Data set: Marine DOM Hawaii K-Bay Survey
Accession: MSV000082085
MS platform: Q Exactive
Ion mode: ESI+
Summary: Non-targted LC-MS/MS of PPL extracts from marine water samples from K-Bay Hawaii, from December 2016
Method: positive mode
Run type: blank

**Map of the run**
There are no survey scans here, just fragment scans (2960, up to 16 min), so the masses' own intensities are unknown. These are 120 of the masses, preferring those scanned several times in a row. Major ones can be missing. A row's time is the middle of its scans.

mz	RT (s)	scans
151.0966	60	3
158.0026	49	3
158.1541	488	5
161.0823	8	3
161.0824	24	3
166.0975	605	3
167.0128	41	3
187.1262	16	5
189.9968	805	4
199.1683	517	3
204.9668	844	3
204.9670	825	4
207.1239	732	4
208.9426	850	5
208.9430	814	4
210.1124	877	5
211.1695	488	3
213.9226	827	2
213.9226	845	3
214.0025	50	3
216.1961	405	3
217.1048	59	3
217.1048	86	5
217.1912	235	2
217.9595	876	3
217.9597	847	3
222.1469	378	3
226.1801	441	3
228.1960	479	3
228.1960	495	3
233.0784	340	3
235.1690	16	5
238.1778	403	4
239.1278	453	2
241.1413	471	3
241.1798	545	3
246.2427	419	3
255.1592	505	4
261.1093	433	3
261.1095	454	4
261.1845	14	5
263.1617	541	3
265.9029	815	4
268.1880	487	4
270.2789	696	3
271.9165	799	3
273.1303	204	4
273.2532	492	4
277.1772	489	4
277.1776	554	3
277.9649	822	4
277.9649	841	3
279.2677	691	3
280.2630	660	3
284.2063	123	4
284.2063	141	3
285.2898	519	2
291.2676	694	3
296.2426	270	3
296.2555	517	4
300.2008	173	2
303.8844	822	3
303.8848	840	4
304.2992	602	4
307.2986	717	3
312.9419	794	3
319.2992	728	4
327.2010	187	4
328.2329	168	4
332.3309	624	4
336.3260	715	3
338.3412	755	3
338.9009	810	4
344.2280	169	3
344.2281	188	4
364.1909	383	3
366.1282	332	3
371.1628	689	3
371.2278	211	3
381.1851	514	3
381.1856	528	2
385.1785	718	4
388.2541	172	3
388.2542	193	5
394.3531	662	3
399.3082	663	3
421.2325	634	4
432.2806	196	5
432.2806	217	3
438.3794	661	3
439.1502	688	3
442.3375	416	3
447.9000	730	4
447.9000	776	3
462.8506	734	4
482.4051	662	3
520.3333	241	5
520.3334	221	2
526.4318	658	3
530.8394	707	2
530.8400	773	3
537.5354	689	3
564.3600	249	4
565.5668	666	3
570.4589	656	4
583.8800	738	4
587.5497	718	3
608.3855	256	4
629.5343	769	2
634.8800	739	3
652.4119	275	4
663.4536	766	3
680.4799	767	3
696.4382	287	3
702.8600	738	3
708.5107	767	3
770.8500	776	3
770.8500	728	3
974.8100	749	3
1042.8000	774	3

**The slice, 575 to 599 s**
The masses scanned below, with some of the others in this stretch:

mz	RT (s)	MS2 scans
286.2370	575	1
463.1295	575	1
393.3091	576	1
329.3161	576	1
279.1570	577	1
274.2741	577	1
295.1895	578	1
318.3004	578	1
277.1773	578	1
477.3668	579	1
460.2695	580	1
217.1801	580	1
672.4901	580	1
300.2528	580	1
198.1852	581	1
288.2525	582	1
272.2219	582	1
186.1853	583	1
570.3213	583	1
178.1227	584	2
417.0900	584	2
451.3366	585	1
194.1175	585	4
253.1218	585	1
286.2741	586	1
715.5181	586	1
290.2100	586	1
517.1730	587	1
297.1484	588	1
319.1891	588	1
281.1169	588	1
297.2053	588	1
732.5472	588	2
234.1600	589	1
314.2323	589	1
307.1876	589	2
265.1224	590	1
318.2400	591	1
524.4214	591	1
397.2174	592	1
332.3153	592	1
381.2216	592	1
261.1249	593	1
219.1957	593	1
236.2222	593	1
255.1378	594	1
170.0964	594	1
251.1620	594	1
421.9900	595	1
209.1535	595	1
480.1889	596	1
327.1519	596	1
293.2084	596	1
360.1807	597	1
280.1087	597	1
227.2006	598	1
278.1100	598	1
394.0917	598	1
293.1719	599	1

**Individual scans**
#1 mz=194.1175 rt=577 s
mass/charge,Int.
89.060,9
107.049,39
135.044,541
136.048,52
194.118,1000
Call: Composition C11H16NO2+; not identified further.
Peak assignments:
- 107.049 C7H7O+ loss of C4H9NO
- 135.044 C8H7O2+ loss of C3H9N
- 194.118 C11H16NO2+ precursor

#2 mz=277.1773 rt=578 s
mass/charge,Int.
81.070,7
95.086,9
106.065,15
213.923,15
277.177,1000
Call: Composition C15H26NaO3+; not identified further. This scan alone may not settle the call.

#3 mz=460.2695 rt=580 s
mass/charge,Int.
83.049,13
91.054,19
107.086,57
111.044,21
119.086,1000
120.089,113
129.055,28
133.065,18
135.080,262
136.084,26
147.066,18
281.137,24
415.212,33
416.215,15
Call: Low-mass fragments fit 119.086 C9H11+, 107.086 C8H11+. Formula: undetermined. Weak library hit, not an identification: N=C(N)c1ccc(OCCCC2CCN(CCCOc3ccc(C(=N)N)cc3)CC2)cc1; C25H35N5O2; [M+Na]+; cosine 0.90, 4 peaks.

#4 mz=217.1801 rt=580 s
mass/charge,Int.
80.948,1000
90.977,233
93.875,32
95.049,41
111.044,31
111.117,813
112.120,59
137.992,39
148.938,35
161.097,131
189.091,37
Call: Best ion formula, uncertain: C12H25O3+.

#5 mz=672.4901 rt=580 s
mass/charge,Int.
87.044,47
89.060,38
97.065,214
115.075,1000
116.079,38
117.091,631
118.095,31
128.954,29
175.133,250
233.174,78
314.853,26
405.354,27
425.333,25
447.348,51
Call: Ion C33H70NO12+, likely [M+NH4]+ of C33H66O12; structure open.
Candidates for C33H66O12 [M+NH4]+, with the chance of each:
- CC(O)COC(C)COC(C)COC(C)COC(C)COC(C)COC(C)COC(C)COC(C)COC(C)COCC1CO1 (in silico) (13%)
- not listed (87%)
Peak assignments:
- 87.044 C4H7O2+
- 97.065 C6H9O+
- 115.075 C6H11O2+
- 117.091 C6H13O2+
- 175.133 C9H19O3+
- 233.174 C12H25O4+

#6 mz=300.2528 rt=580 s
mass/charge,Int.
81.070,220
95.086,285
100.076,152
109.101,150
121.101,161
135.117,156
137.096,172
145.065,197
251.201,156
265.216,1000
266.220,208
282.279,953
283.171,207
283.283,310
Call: Best ion formula, uncertain: C17H34NO3+.
Peak assignments:
- 81.070 C6H9+
- 95.086 C7H11+
- 109.101 C8H13+ loss of C9H21NO3
- 121.101 C9H13+
- 135.117 C10H15+
- 137.096 C9H13O+
- 251.201 C16H27O2+
- 265.216 C17H29O2+ loss of H2O + NH3

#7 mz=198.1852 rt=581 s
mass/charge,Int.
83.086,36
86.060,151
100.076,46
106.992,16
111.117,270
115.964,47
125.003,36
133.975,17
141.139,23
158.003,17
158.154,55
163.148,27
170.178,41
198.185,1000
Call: Ion C12H24NO+, likely [M+H]+ of C12H23NO; structure open.
Peak assignments:
- 83.086 C6H11+ loss of C6H13NO
- 86.060 C4H8NO+ loss of C8H16
- 100.076 C5H10NO+ loss of C7H14
- 111.117 C8H15+ loss of C4H9NO
- 158.154 C9H20NO+ loss of C3H4
- 163.148 C12H19+ loss of H2O + NH3
- 198.185 C12H24NO+ precursor

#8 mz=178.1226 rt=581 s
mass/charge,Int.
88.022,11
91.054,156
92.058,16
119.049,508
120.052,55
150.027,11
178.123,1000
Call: Composition C11H16NO+; not identified further.
Peak assignments:
- 91.054 C7H7+ loss of C4H9NO
- 119.049 C8H7O+ loss of C3H9N
- 178.123 C11H16NO+ precursor

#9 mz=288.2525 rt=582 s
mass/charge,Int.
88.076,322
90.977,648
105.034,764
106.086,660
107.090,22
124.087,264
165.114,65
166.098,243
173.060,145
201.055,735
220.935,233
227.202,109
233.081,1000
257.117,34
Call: Best ion formula, uncertain: C16H34NO3+. Some main peaks are unassigned, so the spectrum may be mixed.

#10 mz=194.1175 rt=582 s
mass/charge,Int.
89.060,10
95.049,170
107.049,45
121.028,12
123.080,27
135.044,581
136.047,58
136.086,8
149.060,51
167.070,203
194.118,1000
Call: Composition C11H16NO2+; not identified further.
Peak assignments:
- 95.049 C6H7O+ loss of C5H9NO
- 107.049 C7H7O+ loss of C4H9NO
- 123.080 C8H11O+ loss of C3H5NO
- 135.044 C8H7O2+ loss of C3H9N
- 149.060 C9H9O2+ loss of C2H7N
- 194.118 C11H16NO2+ precursor

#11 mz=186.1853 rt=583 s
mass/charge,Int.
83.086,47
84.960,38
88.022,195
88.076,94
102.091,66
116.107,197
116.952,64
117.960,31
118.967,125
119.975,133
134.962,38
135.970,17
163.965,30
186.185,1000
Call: Ion C11H24NO+, likely [M+H]+ of C11H23NO; structure open.

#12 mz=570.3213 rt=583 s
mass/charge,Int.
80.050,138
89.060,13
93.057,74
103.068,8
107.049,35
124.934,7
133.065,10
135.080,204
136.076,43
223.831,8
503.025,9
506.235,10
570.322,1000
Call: Low-mass fragments fit 136.076 C8H10NO+, 89.060 C4H9O2+, 80.050 C5H6N+. Candidate ion formulas, none certain: C36H44NO5+, score 0.34. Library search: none.

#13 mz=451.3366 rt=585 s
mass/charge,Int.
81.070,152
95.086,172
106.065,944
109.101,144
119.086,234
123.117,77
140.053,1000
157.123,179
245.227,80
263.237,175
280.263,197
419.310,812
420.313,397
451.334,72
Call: Precursor loses CH4O to 419.310. Low-mass fragments fit 157.123 C9H17O2+, 123.117 C9H15+, 119.086 C9H11+, 109.101 C8H13+, 106.065 C7H8N+, 95.086 C7H11+, 81.070 C6H9+. Formula: undetermined. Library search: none.

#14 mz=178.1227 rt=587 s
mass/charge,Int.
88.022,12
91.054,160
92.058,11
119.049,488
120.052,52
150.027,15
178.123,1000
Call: Composition C11H16NO+; not identified further.
Peak assignments:
- 91.054 C7H7+ loss of C4H9NO
- 119.049 C8H7O+ loss of C3H9N
- 178.123 C11H16NO+ precursor

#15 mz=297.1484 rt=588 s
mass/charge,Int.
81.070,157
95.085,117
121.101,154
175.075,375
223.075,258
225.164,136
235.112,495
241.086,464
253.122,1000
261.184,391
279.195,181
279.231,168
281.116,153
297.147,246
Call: Best ion formula, uncertain: C19H21O3+.
Peak assignments:
- 81.070 C6H9+
- 95.085 C7H11+
- 121.101 C9H13+ loss of C10H8O3
- 175.075 C11H11O2+ loss of C8H10O
- 223.075 C15H11O2+ loss of C4H10O
- 225.164 C17H21+ loss of C2O3
- 235.112 C17H15O+ loss of C2H6O2
- 241.086 C15H13O3+ loss of C4H8
- 253.122 C17H17O2+ loss of C2H4O
- 281.116 C18H17O3+ loss of CH4
- 297.147 C19H21O3+ precursor

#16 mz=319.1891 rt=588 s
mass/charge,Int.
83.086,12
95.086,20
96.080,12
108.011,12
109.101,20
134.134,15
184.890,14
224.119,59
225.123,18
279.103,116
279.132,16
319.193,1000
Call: Low-mass fragments fit 109.101 C8H13+, 95.086 C7H11+, 83.086 C6H11+. Formula: undetermined. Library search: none.

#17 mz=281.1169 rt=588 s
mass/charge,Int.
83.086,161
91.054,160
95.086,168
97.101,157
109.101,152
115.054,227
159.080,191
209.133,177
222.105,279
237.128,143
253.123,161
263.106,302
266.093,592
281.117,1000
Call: Best ion formula, uncertain: C18H17O3+. May be an in-source fragment.
Peak assignments:
- 83.086 C6H11+ loss of C12H6O3
- 91.054 C7H7+ loss of C11H10O3
- 95.086 C7H11+ loss of C11H6O3
- 115.054 C9H7+ loss of C9H10O3
- 159.080 C11H11O+ loss of C7H6O2
- 209.133 C16H17+ loss of C2O3
- 222.105 C16H14O+•
- 237.128 C17H17O+ loss of CO2
- 253.123 C17H17O2+ loss of CO
- 263.106 C18H15O2+ loss of H2O
- 266.093 C17H14O3+•
- 281.117 C18H17O3+ precursor

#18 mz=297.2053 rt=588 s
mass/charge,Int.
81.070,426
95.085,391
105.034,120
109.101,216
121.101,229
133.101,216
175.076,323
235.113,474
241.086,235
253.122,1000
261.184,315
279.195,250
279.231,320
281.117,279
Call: Best ion formula, uncertain: C17H29O4+.

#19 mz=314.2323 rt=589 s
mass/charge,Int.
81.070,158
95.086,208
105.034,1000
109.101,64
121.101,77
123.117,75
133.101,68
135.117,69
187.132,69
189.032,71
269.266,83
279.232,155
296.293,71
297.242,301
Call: Best ion formula, uncertain: C17H32NO4+.
Peak assignments:
- 81.070 C6H9+
- 95.086 C7H11+
- 105.034 C7H5O+
- 109.101 C8H13+
- 121.101 C9H13+ loss of C8H19NO4
- 123.117 C9H15+ loss of C8H17NO4
- 133.101 C10H13+
- 135.117 C10H15+ loss of C7H17NO4
- 187.132 C10H19O3+ loss of C7H13NO

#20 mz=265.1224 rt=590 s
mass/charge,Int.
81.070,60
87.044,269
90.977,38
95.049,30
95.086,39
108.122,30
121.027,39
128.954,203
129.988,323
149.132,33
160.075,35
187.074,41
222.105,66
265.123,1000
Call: Precursor loses C6H6 to 187.074. Low-mass fragments fit 95.086 C7H11+, 87.044 C4H7O2+, 81.070 C6H9+. Formula: undetermined. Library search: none.

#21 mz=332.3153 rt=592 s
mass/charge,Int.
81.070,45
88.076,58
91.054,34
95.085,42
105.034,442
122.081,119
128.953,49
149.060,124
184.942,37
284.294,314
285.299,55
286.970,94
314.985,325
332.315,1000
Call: Low-mass fragments fit 122.081 C4H12NO3+, 95.085 C7H11+, 91.054 C7H7+, 88.076 C4H10NO+, 81.070 C6H9+. Formula: undetermined. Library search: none.

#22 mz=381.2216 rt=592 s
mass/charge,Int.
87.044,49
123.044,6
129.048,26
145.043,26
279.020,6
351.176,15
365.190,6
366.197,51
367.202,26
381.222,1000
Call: Low-mass fragments fit 123.044 C7H7O2+, 87.044 C4H7O2+. Candidate ion formulas, none certain: C20H33N2O3S+, score 0.12. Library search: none.

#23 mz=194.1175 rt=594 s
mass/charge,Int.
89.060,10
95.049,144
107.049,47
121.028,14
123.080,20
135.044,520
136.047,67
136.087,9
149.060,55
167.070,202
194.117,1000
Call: Composition C11H16NO2+; not identified further.
Peak assignments:
- 95.049 C6H7O+ loss of C5H9NO
- 107.049 C7H7O+ loss of C4H9NO
- 135.044 C8H7O2+ loss of C3H9N
- 149.060 C9H9O2+ loss of C2H7N
- 194.117 C11H16NO2+ precursor

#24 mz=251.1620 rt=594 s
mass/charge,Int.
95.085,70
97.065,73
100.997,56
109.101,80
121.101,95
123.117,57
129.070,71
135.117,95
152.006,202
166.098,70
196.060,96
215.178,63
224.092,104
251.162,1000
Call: Composition C13H24NaO3+; not identified further. Another ion of the same compound would help confirm this.

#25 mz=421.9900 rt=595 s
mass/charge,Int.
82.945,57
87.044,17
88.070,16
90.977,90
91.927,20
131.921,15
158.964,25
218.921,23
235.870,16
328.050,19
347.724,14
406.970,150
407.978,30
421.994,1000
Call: Reads as inorganic or metal-containing ion.

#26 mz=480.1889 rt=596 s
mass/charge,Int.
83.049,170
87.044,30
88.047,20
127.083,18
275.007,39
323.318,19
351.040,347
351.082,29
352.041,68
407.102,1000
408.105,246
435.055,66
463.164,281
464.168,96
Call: Best ion formula, uncertain: C20H36NO8P2+.
Candidates for C20H32O8P2 [M+NH4]+, with the chance of each:
- COP1(=O)OCC2(CO1)COP(=O)(Oc1ccc(C(C)(C)C)cc1C(C)(C)C)OC2 (in silico) (12%)
- not listed (88%)
Peak assignments:
- 83.049 C5H7O+
- 351.040 C12H17O8P2+ loss of C8H19N
- 407.102 C16H25O8P2+ loss of C4H11N
- 463.164 C20H33O8P2+ loss of NH3

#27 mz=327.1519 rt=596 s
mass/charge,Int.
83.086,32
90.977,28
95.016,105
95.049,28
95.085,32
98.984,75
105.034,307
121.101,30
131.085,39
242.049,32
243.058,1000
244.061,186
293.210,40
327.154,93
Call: Ion C19H23N2OS+, likely [M+H]+ of C19H22N2OS; structure open.
Peak assignments:
- 105.034 C7H5O+
- 243.058 C13H11N2OS+ loss of C6H12
- 327.154 C19H23N2OS+ precursor

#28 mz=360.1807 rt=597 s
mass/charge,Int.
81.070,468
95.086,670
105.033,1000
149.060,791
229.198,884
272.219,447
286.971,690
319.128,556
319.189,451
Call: Best ion formula, uncertain: C20H26NO5+.

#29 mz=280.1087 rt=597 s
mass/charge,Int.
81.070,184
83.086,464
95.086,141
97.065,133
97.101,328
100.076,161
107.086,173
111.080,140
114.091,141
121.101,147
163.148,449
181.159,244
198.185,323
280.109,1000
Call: Low-mass fragments fit 163.148 C12H19+, 121.101 C9H13+, 107.086 C8H11+, 97.101 C7H13+, 95.086 C7H11+, 83.086 C6H11+, 81.070 C6H9+. Candidate ion formulas, none certain: C14H19NO3P+, score 0.11. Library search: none.

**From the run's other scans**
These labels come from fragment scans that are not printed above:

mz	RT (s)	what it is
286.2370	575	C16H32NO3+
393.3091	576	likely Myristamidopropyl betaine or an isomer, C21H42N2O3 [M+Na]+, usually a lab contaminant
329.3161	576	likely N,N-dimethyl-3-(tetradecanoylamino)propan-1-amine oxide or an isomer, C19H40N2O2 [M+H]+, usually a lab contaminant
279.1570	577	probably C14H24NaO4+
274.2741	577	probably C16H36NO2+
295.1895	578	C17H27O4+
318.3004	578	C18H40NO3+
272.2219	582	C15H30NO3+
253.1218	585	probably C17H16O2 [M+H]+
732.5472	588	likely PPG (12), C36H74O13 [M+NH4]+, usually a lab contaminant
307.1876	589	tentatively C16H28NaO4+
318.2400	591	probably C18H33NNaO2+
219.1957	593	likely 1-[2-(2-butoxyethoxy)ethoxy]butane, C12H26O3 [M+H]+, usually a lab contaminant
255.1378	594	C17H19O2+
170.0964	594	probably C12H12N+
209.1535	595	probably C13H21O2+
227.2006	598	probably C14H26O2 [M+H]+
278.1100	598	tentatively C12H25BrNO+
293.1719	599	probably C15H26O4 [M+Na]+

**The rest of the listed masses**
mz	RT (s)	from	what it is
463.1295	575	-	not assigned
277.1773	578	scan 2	probably C15H26NaO3+
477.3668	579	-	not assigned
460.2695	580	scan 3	not assigned
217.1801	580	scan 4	tentatively C12H25O3+
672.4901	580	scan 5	probably C33H66O12 [M+NH4]+
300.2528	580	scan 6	tentatively C17H34NO3+
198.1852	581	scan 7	probably C12H23NO [M+H]+
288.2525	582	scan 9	tentatively C16H34NO3+ (the spectrum may be mixed)
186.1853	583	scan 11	probably C11H23NO [M+H]+
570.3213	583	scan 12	not assigned
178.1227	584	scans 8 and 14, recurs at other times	C11H16NO+ (perhaps background, or a peak's tail)
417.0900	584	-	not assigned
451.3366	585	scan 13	not assigned
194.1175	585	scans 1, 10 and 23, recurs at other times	C11H16NO2+ (perhaps background, or a peak's tail)
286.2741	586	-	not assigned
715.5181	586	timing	probably [M+H]+ of the molecule that gives 732.5472 (likely PPG (12)), usually a lab contaminant
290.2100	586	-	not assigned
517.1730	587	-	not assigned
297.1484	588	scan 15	tentatively C19H21O3+
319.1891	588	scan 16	not assigned
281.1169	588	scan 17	tentatively C18H17O3+
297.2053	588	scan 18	tentatively C17H29O4+
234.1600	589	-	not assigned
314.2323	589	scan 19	tentatively C17H32NO4+
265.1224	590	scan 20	not assigned
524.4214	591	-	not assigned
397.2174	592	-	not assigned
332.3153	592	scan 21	not assigned
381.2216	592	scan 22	not assigned
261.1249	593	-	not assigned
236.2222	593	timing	probably [M+NH4]+ of the molecule that gives 219.1957 (likely 1-[2-(2-butoxyethoxy)ethoxy]butane), usually a lab contaminant
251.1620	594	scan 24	probably C13H24NaO3+
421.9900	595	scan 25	probably an inorganic or metal-containing ion
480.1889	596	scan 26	tentatively C20H36NO8P2+
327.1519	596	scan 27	probably C19H22N2OS [M+H]+
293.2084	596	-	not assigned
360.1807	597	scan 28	tentatively C20H26NO5+
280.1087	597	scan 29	not assigned
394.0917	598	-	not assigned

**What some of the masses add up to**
- At 588 s, 2 masses probably come from one molecule, likely PPG (12) (C36H74O13), usually a lab contaminant: 732.5472 [M+NH4]+ and 715.5181 [M+H]+.
- At 593 s, 2 masses probably come from one molecule, likely 1-[2-(2-butoxyethoxy)ethoxy]butane (C12H26O3), usually a lab contaminant: 219.1957 [M+H]+ and 236.2222 [M+NH4]+.